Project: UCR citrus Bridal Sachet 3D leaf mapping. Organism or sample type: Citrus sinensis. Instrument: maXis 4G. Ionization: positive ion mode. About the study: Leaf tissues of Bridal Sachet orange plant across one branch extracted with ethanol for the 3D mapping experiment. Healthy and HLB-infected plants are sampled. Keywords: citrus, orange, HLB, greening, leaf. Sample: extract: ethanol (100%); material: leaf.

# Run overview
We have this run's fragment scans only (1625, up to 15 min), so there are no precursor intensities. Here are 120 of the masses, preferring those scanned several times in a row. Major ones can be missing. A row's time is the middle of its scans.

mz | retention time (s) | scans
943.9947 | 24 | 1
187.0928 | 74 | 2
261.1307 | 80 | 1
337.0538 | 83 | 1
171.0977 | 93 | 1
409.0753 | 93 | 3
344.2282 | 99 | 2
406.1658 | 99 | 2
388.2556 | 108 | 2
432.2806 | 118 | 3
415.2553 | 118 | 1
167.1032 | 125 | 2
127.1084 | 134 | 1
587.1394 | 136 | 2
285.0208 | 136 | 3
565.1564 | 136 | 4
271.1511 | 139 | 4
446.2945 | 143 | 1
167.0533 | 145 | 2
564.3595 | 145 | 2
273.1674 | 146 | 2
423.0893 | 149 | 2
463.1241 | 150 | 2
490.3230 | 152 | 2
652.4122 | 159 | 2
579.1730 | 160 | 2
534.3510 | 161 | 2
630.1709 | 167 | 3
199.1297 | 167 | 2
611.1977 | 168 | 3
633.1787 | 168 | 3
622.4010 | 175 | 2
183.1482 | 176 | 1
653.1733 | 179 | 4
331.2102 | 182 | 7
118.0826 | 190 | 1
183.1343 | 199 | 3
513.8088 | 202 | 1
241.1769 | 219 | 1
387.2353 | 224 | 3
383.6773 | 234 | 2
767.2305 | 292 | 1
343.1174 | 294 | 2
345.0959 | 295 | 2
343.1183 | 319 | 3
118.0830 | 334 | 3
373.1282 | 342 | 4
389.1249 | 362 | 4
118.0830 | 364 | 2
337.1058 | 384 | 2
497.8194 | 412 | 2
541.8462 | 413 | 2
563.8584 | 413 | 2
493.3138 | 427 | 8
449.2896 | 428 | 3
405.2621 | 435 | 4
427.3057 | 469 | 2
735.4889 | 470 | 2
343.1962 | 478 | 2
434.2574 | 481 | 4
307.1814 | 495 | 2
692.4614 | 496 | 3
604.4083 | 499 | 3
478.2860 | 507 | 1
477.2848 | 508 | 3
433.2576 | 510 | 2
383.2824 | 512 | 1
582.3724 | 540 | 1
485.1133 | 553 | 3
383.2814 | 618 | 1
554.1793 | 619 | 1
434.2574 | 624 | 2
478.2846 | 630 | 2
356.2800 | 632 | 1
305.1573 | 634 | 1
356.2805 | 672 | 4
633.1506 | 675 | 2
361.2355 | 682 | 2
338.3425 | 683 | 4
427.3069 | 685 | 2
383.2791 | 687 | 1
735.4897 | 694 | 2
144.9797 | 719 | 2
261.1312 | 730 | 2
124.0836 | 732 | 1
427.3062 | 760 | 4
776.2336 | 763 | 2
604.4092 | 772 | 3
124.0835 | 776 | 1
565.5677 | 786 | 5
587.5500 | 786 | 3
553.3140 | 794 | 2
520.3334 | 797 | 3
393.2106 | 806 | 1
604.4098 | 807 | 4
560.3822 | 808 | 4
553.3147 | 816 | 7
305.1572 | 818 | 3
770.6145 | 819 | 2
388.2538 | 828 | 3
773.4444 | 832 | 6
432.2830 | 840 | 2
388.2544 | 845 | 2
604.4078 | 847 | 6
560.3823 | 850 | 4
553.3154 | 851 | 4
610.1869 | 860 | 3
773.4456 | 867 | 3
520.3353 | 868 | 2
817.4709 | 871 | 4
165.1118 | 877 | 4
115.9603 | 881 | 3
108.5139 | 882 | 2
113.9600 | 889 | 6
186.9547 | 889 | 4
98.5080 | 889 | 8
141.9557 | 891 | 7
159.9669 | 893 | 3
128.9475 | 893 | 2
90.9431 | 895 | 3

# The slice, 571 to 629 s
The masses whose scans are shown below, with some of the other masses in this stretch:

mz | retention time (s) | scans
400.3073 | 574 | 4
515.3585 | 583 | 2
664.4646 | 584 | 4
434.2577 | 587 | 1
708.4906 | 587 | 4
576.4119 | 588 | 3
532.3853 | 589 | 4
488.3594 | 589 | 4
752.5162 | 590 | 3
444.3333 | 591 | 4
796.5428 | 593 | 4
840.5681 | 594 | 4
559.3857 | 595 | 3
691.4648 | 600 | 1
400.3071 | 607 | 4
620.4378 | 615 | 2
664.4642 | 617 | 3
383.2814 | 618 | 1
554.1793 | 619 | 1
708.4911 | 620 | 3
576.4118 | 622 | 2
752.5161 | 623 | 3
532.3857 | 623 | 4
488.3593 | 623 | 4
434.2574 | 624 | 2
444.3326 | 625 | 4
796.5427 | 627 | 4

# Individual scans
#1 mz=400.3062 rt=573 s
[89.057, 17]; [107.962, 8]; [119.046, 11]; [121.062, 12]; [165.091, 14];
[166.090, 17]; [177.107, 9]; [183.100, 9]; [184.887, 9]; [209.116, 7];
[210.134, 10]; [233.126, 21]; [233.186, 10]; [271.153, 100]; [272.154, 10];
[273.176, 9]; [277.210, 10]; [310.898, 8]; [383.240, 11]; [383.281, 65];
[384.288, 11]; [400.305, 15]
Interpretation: Tentative composition C22H42NO5+.
Peak assignments:
- 400.305: C22H42NO5+ (precursor)
- 383.281: C22H39O5+ loss of NH3
- 271.153: C14H23O5+ loss of C8H19N
- 210.134: C8H20NO5+ loss of C14H22
- 209.116: C12H17O3+
- 183.100: C10H15O3+
- 165.091: C10H13O2+

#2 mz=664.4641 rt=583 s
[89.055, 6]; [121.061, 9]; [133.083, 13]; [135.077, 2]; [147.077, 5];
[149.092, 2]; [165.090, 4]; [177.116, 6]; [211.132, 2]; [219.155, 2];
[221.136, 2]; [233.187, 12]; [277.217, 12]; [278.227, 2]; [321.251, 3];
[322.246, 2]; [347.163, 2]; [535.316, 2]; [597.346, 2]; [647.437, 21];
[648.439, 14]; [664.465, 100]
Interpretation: Tentatively Oxtoxynol-10, CC(C)(C)CC(C)(C)c1ccc(OCCOCCOCCOCCOCCOCCOCCOCCOCCOCCO)cc1 (C34H62O11, [M+NH4]+). Likely class: Benzene and substituted derivatives.
Peak assignments:
- 664.465: C34H66NO11+ (precursor)
- 647.437: C34H63O11+ loss of NH3
- 347.163: C23H23O3+
- 277.217: C18H29O2+
- 221.136: C10H21O5+
- 211.132: C12H19O3+
- 165.090: C10H13O2+
Candidates for C34H62O11 [M+NH4]+, with the chance of each:
- Oxtoxynol-10, CC(C)(C)CC(C)(C)c1ccc(OCCOCCOCCOCCOCCOCCOCCOCCOCCOCCO)cc1: 0.56
- CCCCCCCCc1ccc(OCCOCCOCCOCCOCCOCCOCCOCCOCCOCCO)cc1: 0.10
- CCCCCC(C)(C)c1ccc(OCCOCCOCCOCCOCCOCCOCCOCCOCCOCCO)cc1: 0.04
- none of these: 0.30

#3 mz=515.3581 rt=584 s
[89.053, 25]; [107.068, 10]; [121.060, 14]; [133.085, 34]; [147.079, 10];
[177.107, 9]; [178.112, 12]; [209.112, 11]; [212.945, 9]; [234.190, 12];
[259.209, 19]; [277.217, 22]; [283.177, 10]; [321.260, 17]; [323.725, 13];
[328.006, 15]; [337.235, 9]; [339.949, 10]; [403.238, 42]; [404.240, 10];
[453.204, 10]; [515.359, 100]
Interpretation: Tentative composition C28H51O8+. This scan alone may not settle the call.

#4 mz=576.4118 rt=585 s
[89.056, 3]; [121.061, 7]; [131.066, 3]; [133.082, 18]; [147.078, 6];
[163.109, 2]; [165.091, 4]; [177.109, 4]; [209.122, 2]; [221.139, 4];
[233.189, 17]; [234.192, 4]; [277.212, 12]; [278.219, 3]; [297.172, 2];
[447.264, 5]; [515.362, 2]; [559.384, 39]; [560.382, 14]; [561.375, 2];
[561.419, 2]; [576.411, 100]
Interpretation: Composition C30H58NO9+; not identified further. This scan alone may not settle the call.
Peak assignments:
- 576.411: C30H58NO9+ (precursor)
- 560.382: C29H54NO9+ loss of CH4
- 559.384: C30H55O9+ loss of NH3
- 221.139: C10H21O5+
- 165.091: C10H13O2+

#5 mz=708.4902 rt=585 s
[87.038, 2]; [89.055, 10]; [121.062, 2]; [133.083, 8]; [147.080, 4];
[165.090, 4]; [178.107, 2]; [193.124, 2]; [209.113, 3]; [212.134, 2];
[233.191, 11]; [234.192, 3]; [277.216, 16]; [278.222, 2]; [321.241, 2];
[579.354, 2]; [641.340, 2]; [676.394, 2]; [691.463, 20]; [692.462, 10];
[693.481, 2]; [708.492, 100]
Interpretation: Composition C36H70NO12+; not identified further. This scan alone may not settle the call.
Peak assignments:
- 708.492: C36H70NO12+ (precursor)
- 692.462: C35H66NO12+ loss of CH4
- 691.463: C36H67O12+ loss of NH3
- 321.241: C20H33O3+
- 277.216: C18H29O2+
- 178.107: C7H16NO4+
- 165.090: C10H13O2+
- 147.080: C10H11O+

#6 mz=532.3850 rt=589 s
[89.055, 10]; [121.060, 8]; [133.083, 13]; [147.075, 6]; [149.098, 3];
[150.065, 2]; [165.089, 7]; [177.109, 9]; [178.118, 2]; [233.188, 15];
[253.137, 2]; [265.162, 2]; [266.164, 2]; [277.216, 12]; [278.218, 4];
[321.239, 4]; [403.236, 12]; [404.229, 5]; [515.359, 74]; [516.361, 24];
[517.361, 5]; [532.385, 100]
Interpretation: Likely CC(C)(C)CC(C)(C)c1ccc(OCCOCCOCCOCCOCCOCCOCCO)cc1 (C28H50O8, [M+NH4]+). Likely class: Benzene and substituted derivatives.
Peak assignments:
- 532.385: C28H54NO8+ (precursor)
- 515.359: C28H51O8+ loss of NH3
- 404.229: C19H34NO8+ loss of C9H20
- 277.216: C18H29O2+ from *CCOCCOc1ccc(C(C)(C)CC(C)(C)C)cc1
- 165.089: C10H13O2+
Candidates for C28H50O8 [M+NH4]+, with the chance of each:
- CC(C)(C)CC(C)(C)c1ccc(OCCOCCOCCOCCOCCOCCOCCO)cc1: 0.76
- CCCCCC(C)(C)c1ccc(OCCOCCOCCOCCOCCOCCOCCO)cc1: 0.04
- none of these: 0.20

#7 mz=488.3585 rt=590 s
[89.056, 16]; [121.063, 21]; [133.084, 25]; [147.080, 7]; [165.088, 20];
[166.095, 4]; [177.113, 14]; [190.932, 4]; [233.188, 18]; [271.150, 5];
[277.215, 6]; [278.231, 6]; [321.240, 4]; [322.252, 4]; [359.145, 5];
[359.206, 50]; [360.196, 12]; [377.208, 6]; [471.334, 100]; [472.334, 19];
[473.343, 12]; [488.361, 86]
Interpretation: Tentative composition C26H50NO7+.
Peak assignments:
- 488.361: C26H50NO7+ (precursor)
- 471.334: C26H47O7+ loss of NH3
- 359.206: C18H31O7+ loss of C8H19N
- 278.231: C14H32NO4+
- 147.080: C10H11O+

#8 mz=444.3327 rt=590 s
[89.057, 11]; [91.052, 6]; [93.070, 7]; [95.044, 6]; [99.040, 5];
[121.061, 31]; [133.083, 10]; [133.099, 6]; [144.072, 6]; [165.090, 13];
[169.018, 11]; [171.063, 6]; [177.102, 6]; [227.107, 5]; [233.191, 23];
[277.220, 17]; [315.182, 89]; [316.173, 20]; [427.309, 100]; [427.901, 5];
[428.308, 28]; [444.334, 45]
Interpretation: Composition C24H46NO6+; not identified further. This scan alone may not settle the call.

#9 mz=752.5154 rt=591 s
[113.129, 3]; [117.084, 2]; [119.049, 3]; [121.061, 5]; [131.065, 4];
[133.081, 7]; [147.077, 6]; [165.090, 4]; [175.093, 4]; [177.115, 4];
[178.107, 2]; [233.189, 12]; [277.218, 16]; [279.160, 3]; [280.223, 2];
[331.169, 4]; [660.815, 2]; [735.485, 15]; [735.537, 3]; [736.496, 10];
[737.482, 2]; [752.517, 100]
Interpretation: Tentative composition C38H74NO13+.
Peak assignments:
- 752.517: C38H74NO13+ (precursor)
- 735.485: C38H71O13+ loss of NH3
- 331.169: C23H23O2+
- 277.218: C18H29O2+
- 178.107: C7H16NO4+
- 165.090: C10H13O2+
- 119.049: C8H7O+
Candidates for C38H70O13 [M+NH4]+, with the chance of each:
- CCCCCCCCc1ccc(OCCOCCOCCOCCOCCOCCOCCOCCOCCOCCOCCOCCO)cc1: 0.09
- CC(C)(C)CC(C)(C)c1ccc(OCCOCCOCCOCCOCCOCCOCCOCCOCCOCCOCCOCCO)cc1: 0.08
- CCCCCCCCOCCOCCOCCOCCOCCOCCOCCOCCOCCOCCOCCOCCOc1ccccc1: 0.03
- none of these: 0.80

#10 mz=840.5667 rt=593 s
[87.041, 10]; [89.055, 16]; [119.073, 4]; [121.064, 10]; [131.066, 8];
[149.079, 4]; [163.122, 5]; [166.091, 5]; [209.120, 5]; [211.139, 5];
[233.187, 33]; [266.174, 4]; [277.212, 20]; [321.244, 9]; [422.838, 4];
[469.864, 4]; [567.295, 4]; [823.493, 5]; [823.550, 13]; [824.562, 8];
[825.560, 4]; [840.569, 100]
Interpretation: Tentative composition C42H82NO15+. This spectrum alone may not be enough to confirm it.

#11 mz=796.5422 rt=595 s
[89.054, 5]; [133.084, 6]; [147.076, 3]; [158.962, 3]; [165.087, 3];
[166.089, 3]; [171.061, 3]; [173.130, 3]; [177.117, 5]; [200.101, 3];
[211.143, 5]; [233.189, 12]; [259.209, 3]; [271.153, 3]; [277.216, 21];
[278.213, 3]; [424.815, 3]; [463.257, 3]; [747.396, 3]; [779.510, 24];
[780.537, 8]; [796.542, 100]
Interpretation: Tentative composition C40H78NO14+. This scan alone may not settle the call.
Peak assignments:
- 796.542: C40H78NO14+ (precursor)
- 779.510: C40H75O14+ loss of NH3
- 277.216: C18H29O2+
- 271.153: C14H23O5+
- 173.130: C13H17+
Candidates for C40H74O14 [M+NH4]+, with the chance of each:
- CCCCCCCCc1ccc(OCCOCCOCCOCCOCCOCCOCCOCCOCCOCCOCCOCCOCCO)cc1: 0.10
- Triton X-100.13, CC(C)(C)CC(C)(C)c1ccc(OCCOCCOCCOCCOCCOCCOCCOCCOCCOCCOCCOCCOCCO)cc1: 0.07
- none of these: 0.83

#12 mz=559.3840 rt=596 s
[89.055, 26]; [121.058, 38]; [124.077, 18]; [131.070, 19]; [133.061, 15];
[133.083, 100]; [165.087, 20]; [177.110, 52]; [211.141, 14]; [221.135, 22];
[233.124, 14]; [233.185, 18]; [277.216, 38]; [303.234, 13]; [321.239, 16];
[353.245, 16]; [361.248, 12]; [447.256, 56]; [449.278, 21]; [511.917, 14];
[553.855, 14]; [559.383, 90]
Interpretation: Tentative composition C30H55O9+. This scan alone may not settle the call. Some main peaks are unassigned, so the spectrum may be mixed.

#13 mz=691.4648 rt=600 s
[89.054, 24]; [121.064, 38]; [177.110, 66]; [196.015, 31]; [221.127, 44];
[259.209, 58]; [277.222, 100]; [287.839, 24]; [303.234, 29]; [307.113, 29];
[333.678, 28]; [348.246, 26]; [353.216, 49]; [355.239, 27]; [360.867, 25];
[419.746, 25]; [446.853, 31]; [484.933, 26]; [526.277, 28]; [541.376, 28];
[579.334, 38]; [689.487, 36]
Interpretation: Tentative composition C36H67O12+. This scan alone may not settle the call.

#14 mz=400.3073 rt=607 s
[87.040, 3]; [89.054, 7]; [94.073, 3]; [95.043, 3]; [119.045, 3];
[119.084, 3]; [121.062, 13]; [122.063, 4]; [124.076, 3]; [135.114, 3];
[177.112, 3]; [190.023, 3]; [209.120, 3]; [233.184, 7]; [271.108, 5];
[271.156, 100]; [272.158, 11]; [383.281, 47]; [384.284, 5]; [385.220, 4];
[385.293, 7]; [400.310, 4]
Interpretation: Composition C22H42NO5+; not identified further. This scan alone may not settle the call.

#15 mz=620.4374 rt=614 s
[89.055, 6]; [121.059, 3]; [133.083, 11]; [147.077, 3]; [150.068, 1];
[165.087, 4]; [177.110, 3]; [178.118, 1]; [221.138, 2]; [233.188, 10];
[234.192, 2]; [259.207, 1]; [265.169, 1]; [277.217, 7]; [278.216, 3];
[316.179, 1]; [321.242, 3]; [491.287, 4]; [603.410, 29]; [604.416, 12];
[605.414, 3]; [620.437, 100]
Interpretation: Tentatively Igepal CA, CC(C)(C)CC(C)(C)c1ccc(OCCOCCOCCOCCOCCOCCOCCOCCOCCO)cc1 (C32H58O10, [M+NH4]+). Likely class: Benzene and substituted derivatives.
Peak assignments:
- 620.437: C32H62NO10+ (precursor)
- 603.410: C32H59O10+ loss of NH3
- 491.287: C24H43O10+ loss of C8H19N
- 321.242: C20H33O3+
- 277.217: C18H29O2+
- 259.207: C18H27O+
- 221.138: C10H21O5+
Candidates for C32H58O10 [M+NH4]+, with the chance of each:
- Igepal CA, CC(C)(C)CC(C)(C)c1ccc(OCCOCCOCCOCCOCCOCCOCCOCCOCCO)cc1: 0.59
- CCCCCCCCc1ccc(OCCOCCOCCOCCOCCOCCOCCOCCOCCO)cc1: 0.13
- none of these: 0.28

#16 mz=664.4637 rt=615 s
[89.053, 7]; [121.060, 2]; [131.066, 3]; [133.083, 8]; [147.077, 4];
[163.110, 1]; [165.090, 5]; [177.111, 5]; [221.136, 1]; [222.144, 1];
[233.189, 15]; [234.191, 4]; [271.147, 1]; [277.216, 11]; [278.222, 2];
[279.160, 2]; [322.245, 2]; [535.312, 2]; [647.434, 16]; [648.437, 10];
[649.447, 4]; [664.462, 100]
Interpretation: Tentatively Oxtoxynol-10, CC(C)(C)CC(C)(C)c1ccc(OCCOCCOCCOCCOCCOCCOCCOCCOCCOCCO)cc1 (C34H62O11, [M+NH4]+). Likely class: Benzene and substituted derivatives.
Peak assignments:
- 664.462: C34H66NO11+ (precursor)
- 647.434: C34H63O11+ loss of NH3
- 535.312: C26H47O11+ loss of C8H19N
- 277.216: C18H29O2+
- 271.147: C21H19+
- 221.136: C10H21O5+
- 165.090: C10H13O2+
- 163.110: C11H15O+
Candidates for C34H62O11 [M+NH4]+, with the chance of each:
- Oxtoxynol-10, CC(C)(C)CC(C)(C)c1ccc(OCCOCCOCCOCCOCCOCCOCCOCCOCCOCCO)cc1: 0.58
- CCCCCCCCc1ccc(OCCOCCOCCOCCOCCOCCOCCOCCOCCOCCO)cc1: 0.10
- CCCCCC(C)(C)c1ccc(OCCOCCOCCOCCOCCOCCOCCOCCOCCOCCO)cc1: 0.04
- none of these: 0.28

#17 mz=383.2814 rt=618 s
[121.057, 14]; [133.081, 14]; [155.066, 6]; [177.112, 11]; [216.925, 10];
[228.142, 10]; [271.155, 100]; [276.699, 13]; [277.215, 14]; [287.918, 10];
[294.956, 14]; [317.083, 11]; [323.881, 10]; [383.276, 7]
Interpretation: Tentatively Triton X-45(n=4), CC(C)(C)CC(C)(C)c1ccc(OCCOCCOCCOCCO)cc1 (C22H38O5, [M+H]+). Likely class: Benzene and substituted derivatives. This scan alone may not settle the call.
Peak assignments:
- 383.276: C22H39O5+ (precursor)
- 277.215: C18H29O2+ loss of C4H10O3
- 271.155: C14H23O5+ loss of C8H16
Candidates for C22H38O5 [M+H]+, with the chance of each:
- Triton X-45(n=4), CC(C)(C)CC(C)(C)c1ccc(OCCOCCOCCOCCO)cc1: 0.61
- none of these: 0.39

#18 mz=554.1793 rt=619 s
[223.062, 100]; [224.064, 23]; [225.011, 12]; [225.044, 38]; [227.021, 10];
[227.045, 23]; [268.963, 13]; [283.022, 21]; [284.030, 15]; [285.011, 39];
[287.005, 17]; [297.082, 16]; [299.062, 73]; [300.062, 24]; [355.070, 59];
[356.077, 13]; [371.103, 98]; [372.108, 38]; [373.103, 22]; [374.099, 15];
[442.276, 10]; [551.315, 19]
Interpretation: Likely siloxane background ion.

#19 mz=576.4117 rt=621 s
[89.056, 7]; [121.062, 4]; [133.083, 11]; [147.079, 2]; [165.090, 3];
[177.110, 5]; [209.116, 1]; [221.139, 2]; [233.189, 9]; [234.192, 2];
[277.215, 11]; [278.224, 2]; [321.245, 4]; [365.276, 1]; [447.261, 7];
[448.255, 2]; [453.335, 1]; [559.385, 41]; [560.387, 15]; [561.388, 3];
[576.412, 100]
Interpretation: Likely Anapoe-X-114, CC(C)(C)CC(C)(C)c1ccc(OCCOCCOCCOCCOCCOCCOCCOCCO)cc1 (C30H54O9, [M+NH4]+). Likely class: Benzene and substituted derivatives.
Peak assignments:
- 576.412: C30H58NO9+ (precursor)
- 559.385: C30H55O9+ loss of NH3
- 448.255: C21H38NO9+ loss of C9H20
- 447.261: C22H39O9+ from *c1ccc(OCCOCCOCCOCCOCCOCCOCCOCCO)cc1
- 277.215: C18H29O2+ from *CCOCCOc1ccc(C(C)(C)CC(C)(C)C)cc1
- 221.139: C10H21O5+ from *CCOCCOCCOCCOCCO
- 165.090: C10H13O2+
- 147.079: C10H11O+
Candidates for C30H54O9 [M+NH4]+, with the chance of each:
- Anapoe-X-114, CC(C)(C)CC(C)(C)c1ccc(OCCOCCOCCOCCOCCOCCOCCOCCO)cc1: 0.75
- CCCCCCCCc1ccc(OCCOCCOCCOCCOCCOCCOCCOCCO)cc1: 0.04
- none of these: 0.21

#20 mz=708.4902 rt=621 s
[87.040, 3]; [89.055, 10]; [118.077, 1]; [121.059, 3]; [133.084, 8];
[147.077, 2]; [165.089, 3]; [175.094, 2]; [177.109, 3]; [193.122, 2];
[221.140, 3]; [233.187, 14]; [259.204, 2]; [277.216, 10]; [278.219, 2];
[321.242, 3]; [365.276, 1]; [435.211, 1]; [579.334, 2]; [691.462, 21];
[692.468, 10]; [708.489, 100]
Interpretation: Tentatively Octoxynol-11, CC(C)(C)CC(C)(C)c1ccc(OCCOCCOCCOCCOCCOCCOCCOCCOCCOCCOCCO)cc1 (C36H66O12, [M+NH4]+).
Peak assignments:
- 708.489: C36H70NO12+ (precursor)
- 691.462: C36H67O12+ loss of NH3
- 579.334: C28H51O12+ loss of C8H19N
- 321.242: C20H33O3+
- 277.216: C18H29O2+
- 259.204: C18H27O+
- 193.122: C12H17O2+
- 175.094: C8H15O4+
Candidates for C36H66O12 [M+NH4]+, with the chance of each:
- Octoxynol-11, CC(C)(C)CC(C)(C)c1ccc(OCCOCCOCCOCCOCCOCCOCCOCCOCCOCCOCCO)cc1: 0.50
- CCCCCCCCc1ccc(OCCOCCOCCOCCOCCOCCOCCOCCOCCOCCOCCO)cc1: 0.11
- none of these: 0.39

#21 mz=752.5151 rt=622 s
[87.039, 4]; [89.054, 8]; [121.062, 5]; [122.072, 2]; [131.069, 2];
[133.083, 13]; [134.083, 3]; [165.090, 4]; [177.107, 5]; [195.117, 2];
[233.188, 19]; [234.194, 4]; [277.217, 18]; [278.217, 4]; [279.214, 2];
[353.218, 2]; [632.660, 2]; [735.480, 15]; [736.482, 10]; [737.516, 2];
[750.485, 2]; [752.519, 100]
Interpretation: Tentative composition C38H74NO13+.
Peak assignments:
- 752.519: C38H74NO13+ (precursor)
- 736.482: C37H70NO13+ loss of CH4
- 735.480: C38H71O13+ loss of NH3
- 353.218: C16H33O8+
- 279.214: C14H31O5+
- 277.217: C18H29O2+
- 195.117: C15H15+
- 165.090: C10H13O2+
- 131.069: C6H11O3+

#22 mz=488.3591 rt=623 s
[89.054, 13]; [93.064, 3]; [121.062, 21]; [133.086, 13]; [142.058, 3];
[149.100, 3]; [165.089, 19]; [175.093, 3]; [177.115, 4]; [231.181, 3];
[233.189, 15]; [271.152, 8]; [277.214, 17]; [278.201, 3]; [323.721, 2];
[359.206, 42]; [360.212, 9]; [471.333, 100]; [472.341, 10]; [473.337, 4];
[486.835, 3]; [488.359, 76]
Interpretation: Likely CC(C)(C)CC(C)(C)c1ccc(OCCOCCOCCOCCOCCOCCO)cc1 (C26H46O7, [M+NH4]+). Likely class: Benzene and substituted derivatives.
Peak assignments:
- 488.359: C26H50NO7+ (precursor)
- 471.333: C26H47O7+ loss of NH3
- 359.206: C18H31O7+ from *c1ccc(OCCOCCOCCOCCOCCOCCO)cc1
- 271.152: C14H23O5+
- 165.089: C10H13O2+
Candidates for C26H46O7 [M+NH4]+, with the chance of each:
- CC(C)(C)CC(C)(C)c1ccc(OCCOCCOCCOCCOCCOCCO)cc1: 0.75
- none of these: 0.25

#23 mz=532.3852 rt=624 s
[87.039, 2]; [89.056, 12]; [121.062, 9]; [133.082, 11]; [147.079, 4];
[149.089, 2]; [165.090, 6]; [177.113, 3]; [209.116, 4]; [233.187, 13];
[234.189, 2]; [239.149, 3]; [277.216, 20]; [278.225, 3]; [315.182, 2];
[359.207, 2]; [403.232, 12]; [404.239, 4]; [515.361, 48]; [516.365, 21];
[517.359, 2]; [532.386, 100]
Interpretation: Composition C28H54NO8+; not identified further.

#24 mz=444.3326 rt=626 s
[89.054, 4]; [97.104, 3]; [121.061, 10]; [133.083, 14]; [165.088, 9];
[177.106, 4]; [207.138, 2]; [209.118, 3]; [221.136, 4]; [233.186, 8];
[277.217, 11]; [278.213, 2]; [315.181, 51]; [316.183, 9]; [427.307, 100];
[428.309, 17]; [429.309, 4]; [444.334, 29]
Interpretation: Likely CC(C)(C)CC(C)(C)c1ccc(OCCOCCOCCOCCOCCO)cc1 (C24H42O6, [M+NH4]+). Likely class: Benzene and substituted derivatives. This scan alone may not settle the call.
Peak assignments:
- 444.334: C24H46NO6+ (precursor)
- 427.307: C24H43O6+ loss of NH3
- 315.181: C16H27O6+ from *c1ccc(OCCOCCOCCOCCOCCO)cc1
Candidates for C24H42O6 [M+NH4]+, with the chance of each:
- CC(C)(C)CC(C)(C)c1ccc(OCCOCCOCCOCCOCCO)cc1: 0.72
- none of these: 0.28

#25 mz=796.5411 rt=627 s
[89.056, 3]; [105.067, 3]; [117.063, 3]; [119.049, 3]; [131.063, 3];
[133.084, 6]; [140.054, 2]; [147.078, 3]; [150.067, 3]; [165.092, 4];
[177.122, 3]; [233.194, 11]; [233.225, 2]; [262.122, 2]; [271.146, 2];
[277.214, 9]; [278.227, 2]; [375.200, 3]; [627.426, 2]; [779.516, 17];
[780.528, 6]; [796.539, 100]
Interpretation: Tentative composition C40H78NO14+. This scan alone may not settle the call.
Peak assignments:
- 796.539: C40H78NO14+ (precursor)
- 779.516: C40H75O14+ loss of NH3
- 627.426: C31H63O12+ loss of C9H15NO2
- 375.200: C18H31O8+
- 277.214: C18H29O2+
- 271.146: C21H19+
- 262.122: C18H16NO+
- 233.225: C17H29+
- 165.092: C10H13O2+
- 140.054: C3H10NO5+
- 119.049: C8H7O+
Candidates for C40H74O14 [M+NH4]+, with the chance of each:
- Triton X-100.13, CC(C)(C)CC(C)(C)c1ccc(OCCOCCOCCOCCOCCOCCOCCOCCOCCOCCOCCOCCOCCO)cc1: 0.11
- CCCCCCCCc1ccc(OCCOCCOCCOCCOCCOCCOCCOCCOCCOCCOCCOCCOCCO)cc1: 0.08
- none of these: 0.81

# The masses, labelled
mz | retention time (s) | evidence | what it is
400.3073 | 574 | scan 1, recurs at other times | tentatively C22H42NO5+ (perhaps background, or a peak's tail)
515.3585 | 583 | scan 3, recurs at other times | tentatively C28H51O8+ (perhaps background, or a peak's tail)
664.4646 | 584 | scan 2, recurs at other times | tentatively Oxtoxynol-10, C34H62O11 [M+NH4]+, usually a lab contaminant (perhaps background, or a peak's tail)
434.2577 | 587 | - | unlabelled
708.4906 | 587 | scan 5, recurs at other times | probably C36H70NO12+ (perhaps background, or a peak's tail)
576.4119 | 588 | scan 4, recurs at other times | probably C30H58NO9+ (perhaps background, or a peak's tail)
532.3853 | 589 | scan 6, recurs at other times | likely CC(C)(C)CC(C)(C)c1ccc(OCCOCCOCCOCCOCCOCCOCCO)cc1, C28H50O8 [M+NH4]+, usually a lab contaminant (perhaps background, or a peak's tail)
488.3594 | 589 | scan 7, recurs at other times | tentatively C26H50NO7+ (perhaps background, or a peak's tail)
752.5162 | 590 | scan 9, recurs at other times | tentatively C38H74NO13+ (perhaps background, or a peak's tail)
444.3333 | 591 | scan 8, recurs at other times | probably C24H46NO6+ (perhaps background, or a peak's tail)
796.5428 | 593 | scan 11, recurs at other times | tentatively C40H78NO14+ (perhaps background, or a peak's tail)
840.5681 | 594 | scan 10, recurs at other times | tentatively C42H82NO15+ (perhaps background, or a peak's tail)
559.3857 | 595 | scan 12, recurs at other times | tentatively C30H55O9+ (the spectrum may be mixed) (perhaps background, or a peak's tail)
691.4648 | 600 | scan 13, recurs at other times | tentatively C36H67O12+ (perhaps background, or a peak's tail)
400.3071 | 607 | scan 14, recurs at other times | probably C22H42NO5+ (perhaps background, or a peak's tail)
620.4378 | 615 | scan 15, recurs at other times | tentatively Igepal CA, C32H58O10 [M+NH4]+, usually a lab contaminant (perhaps background, or a peak's tail)
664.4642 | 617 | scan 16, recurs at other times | tentatively Oxtoxynol-10, C34H62O11 [M+NH4]+, usually a lab contaminant (perhaps background, or a peak's tail)
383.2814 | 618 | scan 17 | tentatively Triton X-45(n=4), C22H38O5 [M+H]+, usually a lab contaminant
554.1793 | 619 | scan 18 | probably a siloxane background ion
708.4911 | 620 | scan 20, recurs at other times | tentatively Octoxynol-11, C36H66O12 [M+NH4]+, usually a lab contaminant (perhaps background, or a peak's tail)
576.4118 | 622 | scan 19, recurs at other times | likely Anapoe-X-114, C30H54O9 [M+NH4]+, usually a lab contaminant (perhaps background, or a peak's tail)
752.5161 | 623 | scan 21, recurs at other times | tentatively C38H74NO13+ (perhaps background, or a peak's tail)
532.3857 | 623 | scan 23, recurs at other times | probably C28H54NO8+ (perhaps background, or a peak's tail)
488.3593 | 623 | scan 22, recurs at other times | likely CC(C)(C)CC(C)(C)c1ccc(OCCOCCOCCOCCOCCOCCO)cc1, C26H46O7 [M+NH4]+, usually a lab contaminant (perhaps background, or a peak's tail)
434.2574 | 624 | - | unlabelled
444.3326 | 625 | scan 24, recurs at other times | likely CC(C)(C)CC(C)(C)c1ccc(OCCOCCOCCOCCOCCO)cc1, C24H42O6 [M+NH4]+, usually a lab contaminant (perhaps background, or a peak's tail)
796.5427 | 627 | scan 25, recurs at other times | tentatively C40H78NO14+ (perhaps background, or a peak's tail)